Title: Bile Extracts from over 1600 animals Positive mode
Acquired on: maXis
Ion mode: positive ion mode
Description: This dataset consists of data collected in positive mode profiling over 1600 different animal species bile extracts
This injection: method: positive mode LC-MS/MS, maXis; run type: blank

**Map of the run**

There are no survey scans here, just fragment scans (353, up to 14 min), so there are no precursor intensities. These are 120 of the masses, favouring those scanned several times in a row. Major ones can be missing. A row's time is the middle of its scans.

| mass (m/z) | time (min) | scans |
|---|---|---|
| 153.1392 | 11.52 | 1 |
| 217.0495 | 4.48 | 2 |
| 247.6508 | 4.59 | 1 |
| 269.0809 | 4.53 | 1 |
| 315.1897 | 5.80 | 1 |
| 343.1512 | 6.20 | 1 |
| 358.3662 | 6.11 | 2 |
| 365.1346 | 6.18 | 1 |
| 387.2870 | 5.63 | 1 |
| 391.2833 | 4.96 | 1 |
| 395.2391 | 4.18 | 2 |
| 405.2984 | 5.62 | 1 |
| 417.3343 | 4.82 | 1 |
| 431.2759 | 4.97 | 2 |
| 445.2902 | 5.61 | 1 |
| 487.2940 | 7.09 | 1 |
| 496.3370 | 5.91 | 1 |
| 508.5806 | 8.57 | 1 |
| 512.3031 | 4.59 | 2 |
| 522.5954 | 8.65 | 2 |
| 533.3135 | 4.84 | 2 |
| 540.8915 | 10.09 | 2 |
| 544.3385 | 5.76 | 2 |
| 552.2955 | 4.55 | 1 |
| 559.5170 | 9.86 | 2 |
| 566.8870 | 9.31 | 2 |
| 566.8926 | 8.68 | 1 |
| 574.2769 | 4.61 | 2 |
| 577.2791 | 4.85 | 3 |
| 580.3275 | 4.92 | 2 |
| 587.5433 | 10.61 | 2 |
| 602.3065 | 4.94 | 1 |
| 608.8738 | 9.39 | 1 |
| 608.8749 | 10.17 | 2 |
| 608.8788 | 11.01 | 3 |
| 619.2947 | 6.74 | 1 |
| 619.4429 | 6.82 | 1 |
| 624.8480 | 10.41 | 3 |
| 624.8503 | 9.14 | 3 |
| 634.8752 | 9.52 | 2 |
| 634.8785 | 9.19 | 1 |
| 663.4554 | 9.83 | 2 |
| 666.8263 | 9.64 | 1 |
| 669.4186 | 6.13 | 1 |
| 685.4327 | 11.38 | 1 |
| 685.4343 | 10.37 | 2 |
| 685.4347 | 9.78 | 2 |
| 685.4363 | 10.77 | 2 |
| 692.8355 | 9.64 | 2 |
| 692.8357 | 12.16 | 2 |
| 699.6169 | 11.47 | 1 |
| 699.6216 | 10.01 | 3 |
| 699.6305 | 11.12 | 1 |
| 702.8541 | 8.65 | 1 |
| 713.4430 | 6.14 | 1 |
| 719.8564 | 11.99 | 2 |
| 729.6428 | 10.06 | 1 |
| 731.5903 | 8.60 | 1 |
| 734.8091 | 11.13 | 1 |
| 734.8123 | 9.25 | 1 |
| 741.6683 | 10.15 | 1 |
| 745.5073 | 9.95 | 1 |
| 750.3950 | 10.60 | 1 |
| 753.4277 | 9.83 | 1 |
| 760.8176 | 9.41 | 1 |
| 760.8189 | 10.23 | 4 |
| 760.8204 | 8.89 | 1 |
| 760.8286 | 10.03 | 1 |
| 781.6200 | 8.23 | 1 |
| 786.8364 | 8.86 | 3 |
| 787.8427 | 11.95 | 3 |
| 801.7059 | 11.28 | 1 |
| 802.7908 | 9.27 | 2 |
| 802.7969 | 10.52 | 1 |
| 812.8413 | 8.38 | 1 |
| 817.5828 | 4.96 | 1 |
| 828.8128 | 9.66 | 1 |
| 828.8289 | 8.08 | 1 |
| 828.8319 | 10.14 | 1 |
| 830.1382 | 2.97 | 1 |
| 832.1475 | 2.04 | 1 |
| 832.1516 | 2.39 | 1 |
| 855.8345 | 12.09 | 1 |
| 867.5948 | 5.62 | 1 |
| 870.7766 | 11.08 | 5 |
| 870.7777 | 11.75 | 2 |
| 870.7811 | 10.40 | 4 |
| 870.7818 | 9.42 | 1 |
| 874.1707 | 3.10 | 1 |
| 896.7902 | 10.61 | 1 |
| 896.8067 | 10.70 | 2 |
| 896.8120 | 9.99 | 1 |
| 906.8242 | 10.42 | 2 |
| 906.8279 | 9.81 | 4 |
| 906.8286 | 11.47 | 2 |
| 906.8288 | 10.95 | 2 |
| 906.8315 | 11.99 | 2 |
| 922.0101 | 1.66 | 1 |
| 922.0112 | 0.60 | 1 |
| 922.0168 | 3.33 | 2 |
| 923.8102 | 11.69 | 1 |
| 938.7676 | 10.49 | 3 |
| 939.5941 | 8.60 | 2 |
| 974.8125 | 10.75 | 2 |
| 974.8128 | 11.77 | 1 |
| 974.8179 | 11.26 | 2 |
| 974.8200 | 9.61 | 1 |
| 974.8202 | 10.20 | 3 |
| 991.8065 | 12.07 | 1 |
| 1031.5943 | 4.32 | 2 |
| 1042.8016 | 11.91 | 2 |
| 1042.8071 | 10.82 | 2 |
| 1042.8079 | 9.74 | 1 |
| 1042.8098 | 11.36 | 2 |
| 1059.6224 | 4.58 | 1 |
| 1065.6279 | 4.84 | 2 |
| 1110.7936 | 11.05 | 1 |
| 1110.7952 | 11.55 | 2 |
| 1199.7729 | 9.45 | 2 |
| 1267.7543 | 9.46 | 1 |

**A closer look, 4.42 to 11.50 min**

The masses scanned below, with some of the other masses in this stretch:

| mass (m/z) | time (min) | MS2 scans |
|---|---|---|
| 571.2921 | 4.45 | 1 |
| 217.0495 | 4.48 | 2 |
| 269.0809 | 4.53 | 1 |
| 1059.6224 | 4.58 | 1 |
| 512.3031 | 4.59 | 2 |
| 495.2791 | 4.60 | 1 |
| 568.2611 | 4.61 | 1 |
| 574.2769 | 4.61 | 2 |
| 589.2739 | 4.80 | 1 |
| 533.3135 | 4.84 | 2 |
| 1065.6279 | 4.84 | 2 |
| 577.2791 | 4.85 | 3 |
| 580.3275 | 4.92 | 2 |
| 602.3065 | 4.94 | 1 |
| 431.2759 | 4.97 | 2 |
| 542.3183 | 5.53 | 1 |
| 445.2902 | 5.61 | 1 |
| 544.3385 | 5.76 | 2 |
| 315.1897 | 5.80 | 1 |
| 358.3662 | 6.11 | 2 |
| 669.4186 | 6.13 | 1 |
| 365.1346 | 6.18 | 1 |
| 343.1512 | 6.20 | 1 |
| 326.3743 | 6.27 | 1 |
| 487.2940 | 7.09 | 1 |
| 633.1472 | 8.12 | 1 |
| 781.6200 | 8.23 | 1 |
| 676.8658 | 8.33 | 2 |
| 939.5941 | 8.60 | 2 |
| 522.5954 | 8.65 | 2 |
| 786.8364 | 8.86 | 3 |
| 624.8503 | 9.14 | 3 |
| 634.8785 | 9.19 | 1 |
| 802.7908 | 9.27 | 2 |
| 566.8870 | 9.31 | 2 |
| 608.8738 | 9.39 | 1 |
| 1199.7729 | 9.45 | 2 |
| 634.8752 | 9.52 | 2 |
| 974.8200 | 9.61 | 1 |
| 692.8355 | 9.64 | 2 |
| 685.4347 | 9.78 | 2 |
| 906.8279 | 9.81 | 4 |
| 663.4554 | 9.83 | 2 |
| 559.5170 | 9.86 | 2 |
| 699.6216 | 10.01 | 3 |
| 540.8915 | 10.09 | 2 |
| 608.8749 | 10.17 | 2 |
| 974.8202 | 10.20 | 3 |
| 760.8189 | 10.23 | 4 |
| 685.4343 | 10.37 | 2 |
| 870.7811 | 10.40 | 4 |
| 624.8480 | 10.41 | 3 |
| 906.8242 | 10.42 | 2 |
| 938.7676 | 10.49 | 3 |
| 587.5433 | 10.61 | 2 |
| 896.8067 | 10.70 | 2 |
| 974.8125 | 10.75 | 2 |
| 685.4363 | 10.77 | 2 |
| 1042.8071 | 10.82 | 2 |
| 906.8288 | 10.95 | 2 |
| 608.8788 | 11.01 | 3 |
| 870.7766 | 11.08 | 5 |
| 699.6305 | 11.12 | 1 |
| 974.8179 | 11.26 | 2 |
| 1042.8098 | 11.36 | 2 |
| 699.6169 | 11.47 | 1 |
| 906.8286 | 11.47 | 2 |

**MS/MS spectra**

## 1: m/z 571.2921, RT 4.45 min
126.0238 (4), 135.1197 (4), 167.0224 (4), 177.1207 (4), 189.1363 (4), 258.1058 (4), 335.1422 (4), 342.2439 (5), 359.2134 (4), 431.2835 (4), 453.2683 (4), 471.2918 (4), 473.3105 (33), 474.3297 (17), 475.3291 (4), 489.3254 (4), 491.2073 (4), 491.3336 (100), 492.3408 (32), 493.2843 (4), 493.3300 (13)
Tentative composition C27H48NaO9S+. Class: Steroids and steroid derivatives.
Peak formulas, by exact mass: 475.3291 C25H47O8+; 491.3336 C27H48NaO6+
Chance of each structure for C27H48O9S [M+Na]+: 0.16 5beta-scymnol sulfate, CC(CCC(O)C(CO)COS(=O)(=O)O)C1CCC2C3C(O)CC4CC(O)CCC4(C)C3CC(O)C12C; 0.05 CC(CCCC(O)(CO)COS(=O)(=O)O)C1CCC2C3C(O)CC4CC(O)CCC4(C)C3CC(O)C12C (in silico); 0.79 not listed

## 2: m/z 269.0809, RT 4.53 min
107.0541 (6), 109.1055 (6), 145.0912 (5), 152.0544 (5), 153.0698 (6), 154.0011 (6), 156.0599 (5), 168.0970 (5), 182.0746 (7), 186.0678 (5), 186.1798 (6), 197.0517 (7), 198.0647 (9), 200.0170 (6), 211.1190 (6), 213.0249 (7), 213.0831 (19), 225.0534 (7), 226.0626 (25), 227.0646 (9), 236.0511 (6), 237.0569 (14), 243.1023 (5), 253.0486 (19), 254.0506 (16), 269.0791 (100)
Ion C16H13O4+, likely [M+H]+ of C16H12O4; structure open.

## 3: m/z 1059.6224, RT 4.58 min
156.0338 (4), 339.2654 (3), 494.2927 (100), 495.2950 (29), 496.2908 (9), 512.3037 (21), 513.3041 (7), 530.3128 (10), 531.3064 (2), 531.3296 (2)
Tentative composition C54H95N2O14S2+. Class: Steroids and steroid derivatives.
Peak formulas, by exact mass: 156.0338 C3H10NO4S+
Chance of each structure for C27H47NO7S [2M+H]+: 0.11 CC(CCC(=O)NC(CO)CS(=O)(=O)O)C1CCC2C3CCC4CC(O)CCC4(C)C3CC(O)C12C; 0.10 CC(CCC(=O)NC(CO)CS(=O)(=O)O)C1CCC2C3C(O)CC4CC(O)CCC4(C)C3CCC12C (in silico); 0.06 CC(CCC(=O)N(C)CCS(=O)(=O)O)C1CCC2C3C(O)C(O)C4CC(O)CCC4(C)C3CCC12C; 0.04 CC(CCC(=O)NCC(O)CS(=O)(=O)O)C1CCC2C3C(O)CC4CC(O)CCC4(C)C3CCC12C (in silico); 0.69 not listed

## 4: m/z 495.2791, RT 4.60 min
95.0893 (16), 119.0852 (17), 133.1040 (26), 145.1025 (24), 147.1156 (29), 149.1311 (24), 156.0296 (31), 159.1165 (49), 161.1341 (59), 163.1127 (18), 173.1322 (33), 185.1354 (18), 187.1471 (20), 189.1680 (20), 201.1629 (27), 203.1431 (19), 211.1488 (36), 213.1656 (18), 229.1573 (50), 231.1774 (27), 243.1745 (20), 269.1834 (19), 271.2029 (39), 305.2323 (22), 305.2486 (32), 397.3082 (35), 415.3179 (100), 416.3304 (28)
Tentative composition C27H43O6S+. A better scan would help confirm this.
Peak formulas, by exact mass: 119.0852 C9H11+; 133.1040 C7H17S+; 147.1156 C11H15+; 149.1311 C11H17+; 159.1165 C12H15+; 163.1127 C11H15O+; 173.1322 C13H17+; 185.1354 C11H21S+; 187.1471 C14H19+; 189.1680 C11H25S+; 201.1629 C15H21+; 203.1431 C14H19O+; 229.1573 C16H21O+; 231.1774 C13H27OS+; 243.1745 C17H23O+; 271.2029 C19H27O+; 397.3082 C27H41O2+; 415.3179 C27H43O3+

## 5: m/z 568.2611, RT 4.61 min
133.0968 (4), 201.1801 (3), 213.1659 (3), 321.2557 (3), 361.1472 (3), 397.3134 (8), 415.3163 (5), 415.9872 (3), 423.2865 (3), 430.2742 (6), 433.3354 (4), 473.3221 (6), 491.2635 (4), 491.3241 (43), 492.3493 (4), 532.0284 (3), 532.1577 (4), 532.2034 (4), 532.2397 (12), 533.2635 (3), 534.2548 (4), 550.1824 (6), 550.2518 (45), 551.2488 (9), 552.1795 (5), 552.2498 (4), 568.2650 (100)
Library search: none. No formula scored well. Precursor loses H2O to 550.2518, 2 H2O to 532.2397.

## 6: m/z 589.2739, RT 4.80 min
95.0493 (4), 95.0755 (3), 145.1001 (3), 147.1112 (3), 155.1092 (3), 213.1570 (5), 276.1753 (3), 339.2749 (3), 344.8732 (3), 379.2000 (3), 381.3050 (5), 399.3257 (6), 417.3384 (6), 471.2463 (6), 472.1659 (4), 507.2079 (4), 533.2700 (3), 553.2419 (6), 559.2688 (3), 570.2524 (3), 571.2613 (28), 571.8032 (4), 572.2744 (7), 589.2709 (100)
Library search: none. No formula scored well. Precursor loses H2O to 571.2613. By mass alone: 147.1112 C6H15N2O2+.

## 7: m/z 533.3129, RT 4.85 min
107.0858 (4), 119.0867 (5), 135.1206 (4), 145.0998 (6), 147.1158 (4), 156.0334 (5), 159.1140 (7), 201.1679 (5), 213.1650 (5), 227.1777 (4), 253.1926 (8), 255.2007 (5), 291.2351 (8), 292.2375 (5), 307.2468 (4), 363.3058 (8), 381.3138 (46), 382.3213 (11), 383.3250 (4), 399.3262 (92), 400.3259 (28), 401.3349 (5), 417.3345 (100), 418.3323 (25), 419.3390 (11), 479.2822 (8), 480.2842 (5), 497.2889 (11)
Ion C27H49O8S+, likely [M+H]+ of C27H48O8S; structure open. Class: Steroids and steroid derivatives.
Peak formulas, by exact mass: 107.0858 C8H11+; 119.0867 C9H11+; 145.0998 C11H13+; 201.1679 C12H25S+; 227.1777 C17H23+; 253.1926 C19H25+; 291.2351 C16H35O2S+; 381.3138 C24H45OS+; 399.3262 C24H47O2S+; 417.3345 C24H49O3S+; 479.2822 C27H43O5S+; 497.2889 C27H45O6S+
Chance of each structure for C27H48O8S [M+H]+: 0.25 5b-Cyprinol sulfate, CC(CCCC(CO)COS(=O)(=O)O)C1CCC2C3C(O)CC4CC(O)CCC4(C)C3CC(O)C12C; 0.09 CC(CCCC(CO)CO)C1CCC2C3C(O)CC4CC(OS(=O)(=O)O)CCC4(C)C3CC(O)C12C; 0.03 CC(CO)C(CCC(C)C1CCC2C3C(O)CC4CC(O)CCC4(C)C3CC(O)C12C)OS(=O)(=O)O (in silico); 0.63 not listed

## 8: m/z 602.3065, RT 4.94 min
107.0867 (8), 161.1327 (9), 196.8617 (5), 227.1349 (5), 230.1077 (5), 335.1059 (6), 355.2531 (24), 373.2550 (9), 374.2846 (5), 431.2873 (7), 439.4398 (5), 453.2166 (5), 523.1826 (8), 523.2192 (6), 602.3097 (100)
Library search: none. No formula scored well. By mass alone: 161.1327 C12H17+, 107.0867 C8H11+.

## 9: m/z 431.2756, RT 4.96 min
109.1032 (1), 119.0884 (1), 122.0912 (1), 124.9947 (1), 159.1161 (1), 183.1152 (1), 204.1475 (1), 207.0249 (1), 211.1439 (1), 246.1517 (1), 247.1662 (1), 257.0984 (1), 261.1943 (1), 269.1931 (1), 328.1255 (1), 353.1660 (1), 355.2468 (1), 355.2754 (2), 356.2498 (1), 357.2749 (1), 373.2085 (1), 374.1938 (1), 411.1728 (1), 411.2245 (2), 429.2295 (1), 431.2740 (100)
Composition C24H40NaO5+; not identified further. A better scan would help confirm this.

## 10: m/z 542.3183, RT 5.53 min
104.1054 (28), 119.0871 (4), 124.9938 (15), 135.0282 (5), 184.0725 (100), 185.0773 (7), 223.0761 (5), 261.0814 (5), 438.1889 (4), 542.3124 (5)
Likely the lipid LPC 20:5 (C28H48NO7P, [M+H]+).
Peak formulas, by exact mass: 104.1054 C5H14NO+; 119.0871 C9H11+; 184.0725 C5H15NO4P+; 223.0761 C15H11O2+

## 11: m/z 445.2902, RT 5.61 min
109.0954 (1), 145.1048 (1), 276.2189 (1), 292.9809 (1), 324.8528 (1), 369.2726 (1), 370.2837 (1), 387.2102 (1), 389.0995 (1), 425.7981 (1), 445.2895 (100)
Tentative composition C25H42NaO5+. A better scan would help confirm this.

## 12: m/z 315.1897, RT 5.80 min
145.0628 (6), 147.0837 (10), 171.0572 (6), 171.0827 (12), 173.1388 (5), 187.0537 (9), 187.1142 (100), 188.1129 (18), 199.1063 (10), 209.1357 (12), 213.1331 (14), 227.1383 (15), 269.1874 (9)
Tentative composition C18H28NaO3+. This ion alone may not settle the call. Some main peaks are unassigned, so the spectrum may be mixed.

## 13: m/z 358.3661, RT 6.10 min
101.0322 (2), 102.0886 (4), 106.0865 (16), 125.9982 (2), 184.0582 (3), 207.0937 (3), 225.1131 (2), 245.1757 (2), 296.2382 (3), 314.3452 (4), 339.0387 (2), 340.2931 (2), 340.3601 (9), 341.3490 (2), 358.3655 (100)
Tentative composition C22H48NO2+.

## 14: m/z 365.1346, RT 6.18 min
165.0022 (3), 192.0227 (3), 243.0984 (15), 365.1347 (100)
Tentative composition C20H22NaO5+.

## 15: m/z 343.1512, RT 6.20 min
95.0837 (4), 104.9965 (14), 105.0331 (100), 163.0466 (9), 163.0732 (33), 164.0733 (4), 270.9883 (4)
Ion C20H23O5+, likely [M+H]+ of C20H22O5; structure open. Class: Benzene and substituted derivatives.
Peak formulas, by exact mass: 95.0837 C7H11+; 105.0331 C7H5O+; 163.0732 C10H11O2+

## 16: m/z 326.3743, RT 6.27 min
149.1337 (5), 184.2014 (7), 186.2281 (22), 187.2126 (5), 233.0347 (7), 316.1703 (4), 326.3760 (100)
Composition C22H48N+; not identified further. A better scan would help confirm this.

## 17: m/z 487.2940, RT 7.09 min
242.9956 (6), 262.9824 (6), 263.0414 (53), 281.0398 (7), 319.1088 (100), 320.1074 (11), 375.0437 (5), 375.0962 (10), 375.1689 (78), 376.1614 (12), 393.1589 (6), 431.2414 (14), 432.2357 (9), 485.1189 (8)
Tentatively CC(C)(C)c1cc2c(c(C(C)(C)C)c1)OP(=O)(O)Oc1c(cc(C(C)(C)C)cc1C(C)(C)C)C2 (C29H43O4P, [M+H]+). A better scan would help confirm this.
Peak formulas, by exact mass: 319.1088 C17H20O4P+; 375.1689 C21H28O4P+
Chance of each structure for C29H43O4P [M+H]+: 0.52 CC(C)(C)c1cc2c(c(C(C)(C)C)c1)OP(=O)(O)Oc1c(cc(C(C)(C)C)cc1C(C)(C)C)C2; 0.48 not listed

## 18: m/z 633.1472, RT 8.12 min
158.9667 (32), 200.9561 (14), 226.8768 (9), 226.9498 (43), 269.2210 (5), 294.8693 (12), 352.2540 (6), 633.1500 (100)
Likely siloxane background ion. A better scan would help confirm this.

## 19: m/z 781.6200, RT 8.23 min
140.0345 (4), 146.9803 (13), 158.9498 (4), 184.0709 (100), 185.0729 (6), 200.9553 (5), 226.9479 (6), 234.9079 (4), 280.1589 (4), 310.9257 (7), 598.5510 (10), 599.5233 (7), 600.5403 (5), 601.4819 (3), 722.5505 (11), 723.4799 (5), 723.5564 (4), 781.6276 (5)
Composition C43H87N2NaO6P+; not identified further.

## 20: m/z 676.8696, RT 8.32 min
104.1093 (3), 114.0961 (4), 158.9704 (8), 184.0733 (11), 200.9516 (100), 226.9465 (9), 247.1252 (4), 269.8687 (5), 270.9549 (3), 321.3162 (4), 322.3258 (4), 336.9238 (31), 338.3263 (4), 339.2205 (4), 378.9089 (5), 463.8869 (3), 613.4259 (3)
Likely inorganic or metal-containing ion.

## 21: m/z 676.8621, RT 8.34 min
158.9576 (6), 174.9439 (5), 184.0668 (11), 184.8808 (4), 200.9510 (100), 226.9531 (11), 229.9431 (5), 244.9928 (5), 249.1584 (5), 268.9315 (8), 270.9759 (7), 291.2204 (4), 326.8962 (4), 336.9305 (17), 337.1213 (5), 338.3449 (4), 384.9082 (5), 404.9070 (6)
Likely inorganic or metal-containing ion. A better scan would help confirm this.

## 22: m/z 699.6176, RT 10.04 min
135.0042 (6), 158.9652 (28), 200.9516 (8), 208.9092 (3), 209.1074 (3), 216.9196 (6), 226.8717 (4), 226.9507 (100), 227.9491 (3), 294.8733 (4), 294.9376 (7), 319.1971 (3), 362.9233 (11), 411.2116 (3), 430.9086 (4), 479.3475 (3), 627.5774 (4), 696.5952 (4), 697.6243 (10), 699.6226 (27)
Likely inorganic or metal-containing ion. A better scan would help confirm this.

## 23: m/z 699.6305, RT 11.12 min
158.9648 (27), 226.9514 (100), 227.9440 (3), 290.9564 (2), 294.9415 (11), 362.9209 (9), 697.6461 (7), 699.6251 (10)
Likely inorganic or metal-containing ion.

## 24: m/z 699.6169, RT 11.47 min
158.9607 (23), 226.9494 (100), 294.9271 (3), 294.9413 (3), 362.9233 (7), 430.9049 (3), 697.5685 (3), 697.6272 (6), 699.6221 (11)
Likely inorganic or metal-containing ion.

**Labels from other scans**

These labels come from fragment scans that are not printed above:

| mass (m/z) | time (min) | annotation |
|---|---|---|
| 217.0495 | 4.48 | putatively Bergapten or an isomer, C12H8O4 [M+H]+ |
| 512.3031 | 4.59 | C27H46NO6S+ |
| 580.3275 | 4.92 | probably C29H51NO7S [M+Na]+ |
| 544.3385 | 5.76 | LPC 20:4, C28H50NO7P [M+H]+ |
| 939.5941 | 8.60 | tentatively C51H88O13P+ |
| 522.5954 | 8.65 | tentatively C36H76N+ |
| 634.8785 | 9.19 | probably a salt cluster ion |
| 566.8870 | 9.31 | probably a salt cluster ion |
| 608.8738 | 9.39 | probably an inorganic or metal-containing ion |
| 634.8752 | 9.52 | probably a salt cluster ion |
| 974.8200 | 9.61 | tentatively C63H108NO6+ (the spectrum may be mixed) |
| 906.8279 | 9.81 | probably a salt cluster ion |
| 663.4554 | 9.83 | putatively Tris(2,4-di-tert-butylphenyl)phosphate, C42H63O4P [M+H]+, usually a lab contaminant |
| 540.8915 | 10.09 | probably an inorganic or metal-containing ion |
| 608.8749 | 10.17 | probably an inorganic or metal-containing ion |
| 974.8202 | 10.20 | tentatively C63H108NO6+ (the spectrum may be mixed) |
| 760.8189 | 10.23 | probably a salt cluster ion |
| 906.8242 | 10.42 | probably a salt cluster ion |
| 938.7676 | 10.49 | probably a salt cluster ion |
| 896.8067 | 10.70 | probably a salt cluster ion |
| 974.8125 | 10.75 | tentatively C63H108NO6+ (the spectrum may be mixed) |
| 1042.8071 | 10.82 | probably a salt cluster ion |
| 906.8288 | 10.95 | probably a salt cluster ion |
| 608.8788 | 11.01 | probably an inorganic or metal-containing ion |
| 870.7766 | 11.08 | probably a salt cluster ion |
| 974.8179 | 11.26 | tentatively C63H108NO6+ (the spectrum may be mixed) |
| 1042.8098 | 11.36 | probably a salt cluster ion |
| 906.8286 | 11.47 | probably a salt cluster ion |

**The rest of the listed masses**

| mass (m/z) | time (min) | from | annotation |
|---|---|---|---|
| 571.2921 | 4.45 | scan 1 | tentatively C27H48NaO9S+ |
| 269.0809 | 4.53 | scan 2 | probably C16H12O4 [M+H]+ |
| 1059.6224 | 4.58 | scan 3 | tentatively C54H95N2O14S2+ |
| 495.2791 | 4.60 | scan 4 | tentatively C27H43O6S+ |
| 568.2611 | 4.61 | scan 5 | no label |
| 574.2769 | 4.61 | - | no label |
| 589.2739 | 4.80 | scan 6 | no label |
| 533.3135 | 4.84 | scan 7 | probably C27H48O8S [M+H]+ |
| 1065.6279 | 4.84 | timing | probably [2M+H]+ of the molecule that gives 533.3135 (C27H48O8S) |
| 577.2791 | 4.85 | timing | probably [M+2Na-H]+ of the molecule that gives 533.3135 (C27H48O8S) |
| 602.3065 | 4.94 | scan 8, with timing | probably [M+2Na-H]+ of the molecule that gives 580.3275 (C29H51NO7S) |
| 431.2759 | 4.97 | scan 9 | probably C24H40NaO5+ |
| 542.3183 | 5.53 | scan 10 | likely LPC 20:5, C28H48NO7P [M+H]+ |
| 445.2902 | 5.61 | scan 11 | tentatively C25H42NaO5+ |
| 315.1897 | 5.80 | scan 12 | tentatively C18H28NaO3+ (the spectrum may be mixed) |
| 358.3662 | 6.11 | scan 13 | tentatively C22H48NO2+ |
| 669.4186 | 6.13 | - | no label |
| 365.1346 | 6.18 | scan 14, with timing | probably [M+Na]+ of the molecule that gives 343.1512 (C20H22O5) |
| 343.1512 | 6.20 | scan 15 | probably C20H22O5 [M+H]+ |
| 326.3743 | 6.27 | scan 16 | probably C22H48N+ |
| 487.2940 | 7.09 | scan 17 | tentatively CC(C)(C)c1cc2c(c(C(C)(C)C)c1)OP(=O)(O)Oc1c(cc(C(C)(C)C)cc1C(C)(C)C)C2, C29H43O4P [M+H]+, usually a lab contaminant |
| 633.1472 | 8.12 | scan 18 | probably a siloxane background ion |
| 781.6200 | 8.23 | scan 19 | probably C43H87N2NaO6P+ |
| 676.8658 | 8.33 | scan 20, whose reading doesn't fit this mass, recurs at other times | no label (perhaps background, or a peak's tail) |
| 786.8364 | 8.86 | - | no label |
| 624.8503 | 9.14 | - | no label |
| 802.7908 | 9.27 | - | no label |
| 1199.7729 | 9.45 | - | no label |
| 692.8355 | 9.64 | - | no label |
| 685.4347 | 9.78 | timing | probably [M+Na]+ of the molecule that gives 663.4554 (putatively Tris(2,4-di-tert-butylphenyl)phosphate), usually a lab contaminant |
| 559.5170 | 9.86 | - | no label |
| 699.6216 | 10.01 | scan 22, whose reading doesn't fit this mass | no label |
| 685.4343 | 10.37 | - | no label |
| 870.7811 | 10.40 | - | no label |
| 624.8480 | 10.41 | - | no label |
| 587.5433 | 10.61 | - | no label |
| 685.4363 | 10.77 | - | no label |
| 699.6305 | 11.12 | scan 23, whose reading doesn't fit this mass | no label |
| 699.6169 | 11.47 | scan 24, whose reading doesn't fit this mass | no label |

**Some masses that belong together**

- At 4.84 min, 3 masses probably come from one molecule, C27H48O8S: 533.3135 [M+H]+, 577.2791 [M+2Na-H]+ and 1065.6279 [2M+H]+.
- At 4.92 min, 2 masses probably come from one molecule, C29H51NO7S: 580.3275 [M+Na]+ and 602.3065 [M+2Na-H]+.
- At 6.20 min, 2 masses probably come from one molecule, C20H22O5: 343.1512 [M+H]+ and 365.1346 [M+Na]+.
- At 9.83 min, 2 masses probably come from one molecule, putatively Tris(2,4-di-tert-butylphenyl)phosphate (C42H63O4P), usually a lab contaminant: 663.4554 [M+H]+ and 685.4347 [M+Na]+.